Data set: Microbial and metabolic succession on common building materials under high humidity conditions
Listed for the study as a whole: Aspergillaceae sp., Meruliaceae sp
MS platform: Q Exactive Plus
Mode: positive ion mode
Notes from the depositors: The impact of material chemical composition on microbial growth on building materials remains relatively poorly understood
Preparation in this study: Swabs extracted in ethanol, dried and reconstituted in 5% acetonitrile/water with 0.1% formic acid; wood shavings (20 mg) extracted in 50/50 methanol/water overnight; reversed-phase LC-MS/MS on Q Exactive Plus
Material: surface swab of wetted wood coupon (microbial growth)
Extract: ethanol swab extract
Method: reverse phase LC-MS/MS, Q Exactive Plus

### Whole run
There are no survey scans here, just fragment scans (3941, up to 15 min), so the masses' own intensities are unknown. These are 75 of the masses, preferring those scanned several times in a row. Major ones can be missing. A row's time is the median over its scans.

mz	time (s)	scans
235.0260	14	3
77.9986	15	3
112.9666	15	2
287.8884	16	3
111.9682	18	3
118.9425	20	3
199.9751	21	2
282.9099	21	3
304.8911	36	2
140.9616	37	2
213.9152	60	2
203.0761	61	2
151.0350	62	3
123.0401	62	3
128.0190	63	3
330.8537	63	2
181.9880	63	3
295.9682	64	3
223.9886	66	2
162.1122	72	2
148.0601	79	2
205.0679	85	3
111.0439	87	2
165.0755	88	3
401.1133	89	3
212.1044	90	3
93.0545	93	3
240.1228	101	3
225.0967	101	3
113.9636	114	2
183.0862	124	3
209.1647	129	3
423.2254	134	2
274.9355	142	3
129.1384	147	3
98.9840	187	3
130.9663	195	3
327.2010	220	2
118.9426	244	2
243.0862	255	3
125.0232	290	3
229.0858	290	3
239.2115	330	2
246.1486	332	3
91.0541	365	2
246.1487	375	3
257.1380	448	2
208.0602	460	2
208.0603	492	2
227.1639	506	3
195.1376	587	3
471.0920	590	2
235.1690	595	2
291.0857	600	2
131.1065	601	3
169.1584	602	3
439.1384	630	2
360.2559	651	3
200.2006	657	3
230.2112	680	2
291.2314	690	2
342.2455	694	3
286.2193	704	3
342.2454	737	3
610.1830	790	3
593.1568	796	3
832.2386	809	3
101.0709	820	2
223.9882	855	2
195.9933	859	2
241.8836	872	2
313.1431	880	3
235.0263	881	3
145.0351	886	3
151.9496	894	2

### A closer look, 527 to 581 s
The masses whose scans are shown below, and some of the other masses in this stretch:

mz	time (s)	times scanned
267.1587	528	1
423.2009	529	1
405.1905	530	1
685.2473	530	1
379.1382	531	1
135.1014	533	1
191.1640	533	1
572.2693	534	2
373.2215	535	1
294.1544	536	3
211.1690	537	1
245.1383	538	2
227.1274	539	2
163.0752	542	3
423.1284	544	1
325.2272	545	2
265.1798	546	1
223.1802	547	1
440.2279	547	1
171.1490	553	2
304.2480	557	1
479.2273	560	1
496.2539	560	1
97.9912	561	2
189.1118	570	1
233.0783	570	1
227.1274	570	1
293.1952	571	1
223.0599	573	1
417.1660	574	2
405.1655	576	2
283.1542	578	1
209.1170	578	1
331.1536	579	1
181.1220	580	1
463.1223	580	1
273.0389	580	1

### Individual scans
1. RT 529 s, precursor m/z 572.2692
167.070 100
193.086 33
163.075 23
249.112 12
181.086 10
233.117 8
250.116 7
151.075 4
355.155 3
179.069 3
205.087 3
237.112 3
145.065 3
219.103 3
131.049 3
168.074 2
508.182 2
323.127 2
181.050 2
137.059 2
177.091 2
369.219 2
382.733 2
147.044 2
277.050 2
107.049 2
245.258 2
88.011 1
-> Likely formula C27H38O12 ([M+NH4]+, ion C27H42NO12+).
Peak assignments: 163.075 = C10H11O2+; 167.070 = C9H11O3+; 181.086 = C10H13O3+; 193.086 = C11H13O3+; 233.117 = C14H17O3+; 249.112 = C14H17O4+
Ranked candidates for C27H38O12 [M+NH4]+: Ssioriside, COc1cc(CC(CO)C(COC2OCC(O)C(O)C2O)Cc2cc(OC)c(O)c(OC)c2)cc(OC)c1O 0.44; none of these 0.56

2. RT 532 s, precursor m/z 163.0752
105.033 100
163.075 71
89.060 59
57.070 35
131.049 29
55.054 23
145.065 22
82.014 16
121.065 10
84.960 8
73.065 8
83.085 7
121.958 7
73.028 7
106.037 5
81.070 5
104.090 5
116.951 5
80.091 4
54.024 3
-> Composition C10H11O2+; not identified further.
Peak assignments: 55.054 = C4H7+; 73.028 = C3H5O2+; 81.070 = C6H9+; 105.033 = C7H5O+; 121.065 = C8H9O+; 131.049 = C9H7O+; 145.065 = C10H9O+; 163.075 = C10H11O2+ (precursor)

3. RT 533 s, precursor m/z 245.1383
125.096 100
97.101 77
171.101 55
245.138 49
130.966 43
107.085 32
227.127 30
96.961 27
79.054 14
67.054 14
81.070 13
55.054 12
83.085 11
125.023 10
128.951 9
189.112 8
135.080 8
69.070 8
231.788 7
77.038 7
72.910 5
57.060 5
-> Composition C12H21O5+; not identified further.
Peak assignments: 55.054 = C4H7+; 67.054 = C5H7+; 69.070 = C5H9+; 77.038 = C6H5+; 79.054 = C6H7+; 81.070 = C6H9+; 83.085 = C6H11+; 97.101 = C7H13+; 107.085 = C8H11+; 125.023 = C6H5O3+; 125.096 = C8H13O+; 135.080 = C9H11O+; 171.101 = C9H15O3+; 189.112 = C9H17O4+; 227.127 = C12H19O4+; 245.138 = C12H21O5+ (precursor)

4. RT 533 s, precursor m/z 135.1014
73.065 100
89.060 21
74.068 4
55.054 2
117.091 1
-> Composition C6H15O3+; not identified further. Class: Organooxygen compounds.
Peak assignments: 73.065 = C4H9O+; 89.060 = C4H9O2+

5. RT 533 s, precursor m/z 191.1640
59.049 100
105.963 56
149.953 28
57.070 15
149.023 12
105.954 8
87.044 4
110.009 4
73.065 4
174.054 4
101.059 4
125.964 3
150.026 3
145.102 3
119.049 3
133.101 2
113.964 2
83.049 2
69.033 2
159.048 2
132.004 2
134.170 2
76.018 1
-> Likely formula C10H22O3 ([M+H]+, ion C10H23O3+). Class: Organooxygen compounds.
Peak assignments: 57.070 = C4H9+; 59.049 = C3H7O+; 87.044 = C4H7O2+
Ranked candidates for C10H22O3 [M+H]+: 1-(1-butoxypropan-2-yloxy)propan-2-ol, CCCCOCC(C)OCC(C)O 0.20; 2-(2-butoxypropoxy)propan-1-ol, CCCCOC(C)COC(C)CO 0.04; none of these 0.76

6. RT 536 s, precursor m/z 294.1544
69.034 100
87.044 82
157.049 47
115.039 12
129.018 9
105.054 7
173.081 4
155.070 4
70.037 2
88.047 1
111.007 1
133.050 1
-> Likely formula C12H20O7 ([M+NH4]+, ion C12H24NO7+).
Peak assignments: 69.034 = C4H5O+; 87.044 = C4H7O2+; 105.054 = C4H9O3+; 115.039 = C5H7O3+; 129.018 = C5H5O4+; 155.070 = C8H11O3+; 157.049 = C7H9O4+; 173.081 = C8H13O4+
Ranked candidates for C12H20O7 [M+NH4]+: 3R-[3R-(3R-Hydroxybutyryloxy)-butyryloxy)buteric acid, CC(O)CC(=O)OC(C)CC(=O)OC(C)CC(=O)O 0.36; 2-[3-(4-hydroxybutanoyloxy)butanoyloxy]butanoic acid, CCC(OC(=O)CC(C)OC(=O)CCCO)C(=O)O 0.11; CCOC(=O)COC(=O)CC(C)OC(=O)CC(C)O 0.04; none of these 0.49

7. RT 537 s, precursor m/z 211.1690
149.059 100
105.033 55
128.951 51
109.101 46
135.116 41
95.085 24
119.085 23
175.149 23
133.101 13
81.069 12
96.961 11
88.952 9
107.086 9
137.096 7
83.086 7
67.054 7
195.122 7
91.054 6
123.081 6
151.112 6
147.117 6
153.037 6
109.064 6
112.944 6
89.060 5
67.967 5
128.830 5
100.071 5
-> Likely formula C13H22O2 ([M+H]+, ion C13H23O2+).

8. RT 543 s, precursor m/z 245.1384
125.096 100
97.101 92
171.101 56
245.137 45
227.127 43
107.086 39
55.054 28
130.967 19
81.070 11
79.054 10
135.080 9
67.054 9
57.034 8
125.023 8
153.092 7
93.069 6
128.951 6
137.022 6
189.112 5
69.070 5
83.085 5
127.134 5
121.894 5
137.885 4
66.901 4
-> Composition C12H21O5+; not identified further.
Peak assignments: 55.054 = C4H7+; 57.034 = C3H5O+; 67.054 = C5H7+; 69.070 = C5H9+; 79.054 = C6H7+; 81.070 = C6H9+; 83.085 = C6H11+; 93.069 = C7H9+; 97.101 = C7H13+; 107.086 = C8H11+; 125.023 = C6H5O3+; 125.096 = C8H13O+; 135.080 = C9H11O+; 153.092 = C9H13O2+; 171.101 = C9H15O3+; 189.112 = C9H17O4+; 227.127 = C12H19O4+; 245.137 = C12H21O5+ (precursor)

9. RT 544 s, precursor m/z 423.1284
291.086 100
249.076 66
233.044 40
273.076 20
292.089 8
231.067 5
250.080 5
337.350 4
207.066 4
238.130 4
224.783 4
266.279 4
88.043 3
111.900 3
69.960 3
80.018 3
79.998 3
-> Likely formula C20H22O10 ([M+H]+, ion C20H23O10+).
Peak assignments: 207.066 = C11H11O4+; 233.044 = C12H9O5+; 249.076 = C13H13O5+; 273.076 = C15H13O5+; 291.086 = C15H15O6+

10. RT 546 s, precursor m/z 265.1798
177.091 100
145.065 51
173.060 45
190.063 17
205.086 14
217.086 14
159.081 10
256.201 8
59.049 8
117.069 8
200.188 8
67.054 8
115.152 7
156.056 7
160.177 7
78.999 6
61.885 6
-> Ion formula probably C16H25O3+.
Peak assignments: 59.049 = C3H7O+; 67.054 = C5H7+; 117.069 = C9H9+; 145.065 = C10H9O+; 177.091 = C11H13O2+

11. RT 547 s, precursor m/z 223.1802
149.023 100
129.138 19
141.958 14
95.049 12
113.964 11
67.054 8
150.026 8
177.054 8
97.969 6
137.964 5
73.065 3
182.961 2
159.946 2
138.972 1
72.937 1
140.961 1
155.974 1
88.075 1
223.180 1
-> Ion formula probably C13H23N2O+. The call may need more than this one scan. Much of the strong signal is not assigned to this ion.

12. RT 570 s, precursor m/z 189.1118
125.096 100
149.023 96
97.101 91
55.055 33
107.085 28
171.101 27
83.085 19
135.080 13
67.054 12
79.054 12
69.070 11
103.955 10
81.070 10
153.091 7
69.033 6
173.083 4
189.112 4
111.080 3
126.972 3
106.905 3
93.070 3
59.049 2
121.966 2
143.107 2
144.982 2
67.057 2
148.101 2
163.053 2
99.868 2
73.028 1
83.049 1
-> [M+H]+, C9H16O4, O=C(O)CCCCCCCC(=O)O, Azelaic acid [level 2]. (Lipids and lipid-like molecules / Fatty Acyls).
Peak assignments: 55.055 = C4H7+; 59.049 = C3H7O+; 67.054 = C5H7+; 69.033 = C4H5O+; 69.070 = C5H9+; 79.054 = C6H7+; 81.070 = C6H9+; 83.049 = C5H7O+; 83.085 = C6H11+; 93.070 = C7H9+; 97.101 = C7H13+; 107.085 = C8H11+; 111.080 = C7H11O+; 125.096 = C8H13O+; 135.080 = C9H11O+; 143.107 = C8H15O2+; 153.091 = C9H13O2+; 171.101 = C9H15O3+; 189.112 = C9H17O4+ (precursor)

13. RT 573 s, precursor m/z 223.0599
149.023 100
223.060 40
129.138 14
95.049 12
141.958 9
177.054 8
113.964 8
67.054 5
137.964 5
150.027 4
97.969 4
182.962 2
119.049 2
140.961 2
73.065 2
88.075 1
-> Likely formula C11H10O5 ([M+H]+, ion C11H11O5+).
Peak assignments: 67.054 = C5H7+; 95.049 = C6H7O+; 149.023 = C8H5O3+; 177.054 = C10H9O3+; 223.060 = C11H11O5+ (precursor)
Ranked candidates for C11H10O5 [M+H]+: ethyl 2-(1,3-benzodioxol-5-yl)-2-oxoacetate, CCOC(=O)C(=O)c1ccc2c(c1)OCO2 0.05; 2-(2-oxopropoxycarbonyl)benzoic acid, CC(=O)COC(=O)c1ccccc1C(=O)O 0.04; 2-(oxiran-2-ylmethoxycarbonyl)benzoic acid, O=C(O)c1ccccc1C(=O)OCC1CO1 0.03; none of these 0.88

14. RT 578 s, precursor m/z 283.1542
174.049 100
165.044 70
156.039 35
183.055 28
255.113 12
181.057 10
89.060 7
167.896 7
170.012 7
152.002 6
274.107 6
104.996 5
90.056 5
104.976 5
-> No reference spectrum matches. No confident formula. Fragments with one fitting formula: 90.056 C3H8NO2+, 89.060 C4H9O2+.

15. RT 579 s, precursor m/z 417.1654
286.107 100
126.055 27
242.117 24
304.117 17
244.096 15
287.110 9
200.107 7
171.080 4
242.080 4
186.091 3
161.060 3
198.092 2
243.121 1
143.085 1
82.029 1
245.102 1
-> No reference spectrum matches. Formula candidates: C21H25N2O7+ 0.84. Top candidate: [M+H]+ of C21H24N2O7. Assuming C21H25N2O7+: peaks explained: 304.117 C16H18NO5+, 286.107 C16H16NO4+, 244.096 C14H14NO3+, 242.117 C15H16NO2+, 200.107 C13H14NO+, 171.080 C12H11O+, 126.055 C6H8NO2+.

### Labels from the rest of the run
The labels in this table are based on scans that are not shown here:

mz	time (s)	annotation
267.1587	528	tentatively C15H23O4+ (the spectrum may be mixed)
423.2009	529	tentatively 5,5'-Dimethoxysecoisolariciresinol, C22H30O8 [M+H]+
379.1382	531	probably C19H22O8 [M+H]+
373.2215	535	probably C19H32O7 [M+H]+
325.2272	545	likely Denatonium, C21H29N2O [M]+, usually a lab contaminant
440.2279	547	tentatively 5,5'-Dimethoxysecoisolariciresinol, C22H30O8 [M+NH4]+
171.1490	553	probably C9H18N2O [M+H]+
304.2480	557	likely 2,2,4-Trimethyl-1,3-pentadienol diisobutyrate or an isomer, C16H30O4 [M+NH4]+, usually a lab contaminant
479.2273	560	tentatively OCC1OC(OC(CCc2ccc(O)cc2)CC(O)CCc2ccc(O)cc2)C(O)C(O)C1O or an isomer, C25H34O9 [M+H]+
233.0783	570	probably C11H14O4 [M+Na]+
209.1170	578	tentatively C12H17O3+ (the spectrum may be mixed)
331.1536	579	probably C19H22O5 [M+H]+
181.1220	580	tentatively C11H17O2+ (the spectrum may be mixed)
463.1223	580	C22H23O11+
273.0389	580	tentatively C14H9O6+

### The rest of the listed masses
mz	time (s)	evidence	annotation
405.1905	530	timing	probably [M+H-H2O]+ of the molecule that gives 423.2009 (tentatively 5,5'-Dimethoxysecoisolariciresinol)
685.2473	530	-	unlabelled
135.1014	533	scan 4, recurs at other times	C6H15O3+ (perhaps background, or a peak's tail)
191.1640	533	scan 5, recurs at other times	probably C10H22O3 [M+H]+ (perhaps background, or a peak's tail)
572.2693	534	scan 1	probably C27H38O12 [M+NH4]+
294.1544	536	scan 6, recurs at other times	probably C12H20O7 [M+NH4]+ (perhaps background, or a peak's tail)
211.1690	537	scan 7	probably C13H22O2 [M+H]+
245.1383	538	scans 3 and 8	C12H21O5+
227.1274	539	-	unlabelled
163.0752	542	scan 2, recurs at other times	C10H11O2+ (perhaps background, or a peak's tail)
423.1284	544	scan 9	probably C20H22O10 [M+H]+
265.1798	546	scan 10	tentatively C16H25O3+
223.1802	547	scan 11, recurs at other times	tentatively C13H23N2O+ (the spectrum may be mixed) (perhaps background, or a peak's tail)
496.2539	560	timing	probably [M+NH4]+ of the molecule that gives 479.2273 (C25H34O9)
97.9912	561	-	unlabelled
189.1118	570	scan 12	putatively Azelaic acid, C9H16O4 [M+H]+
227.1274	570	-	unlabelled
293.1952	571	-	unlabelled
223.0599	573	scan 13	probably C11H10O5 [M+H]+
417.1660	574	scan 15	unlabelled
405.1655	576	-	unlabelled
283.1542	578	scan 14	unlabelled

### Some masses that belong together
- At 529 s, 2 masses probably come from one molecule, tentatively 5,5'-Dimethoxysecoisolariciresinol (C22H30O8): 423.2009 [M+H]+ and 405.1905 [M+H-H2O]+.
- At 560 s, 2 masses probably come from one molecule, tentatively OCC1OC(OC(CCc2ccc(O)cc2)CC(O)CCc2ccc(O)cc2)C(O)C(O)C1O or an isomer (C25H34O9): 479.2273 [M+H]+ and 496.2539 [M+NH4]+.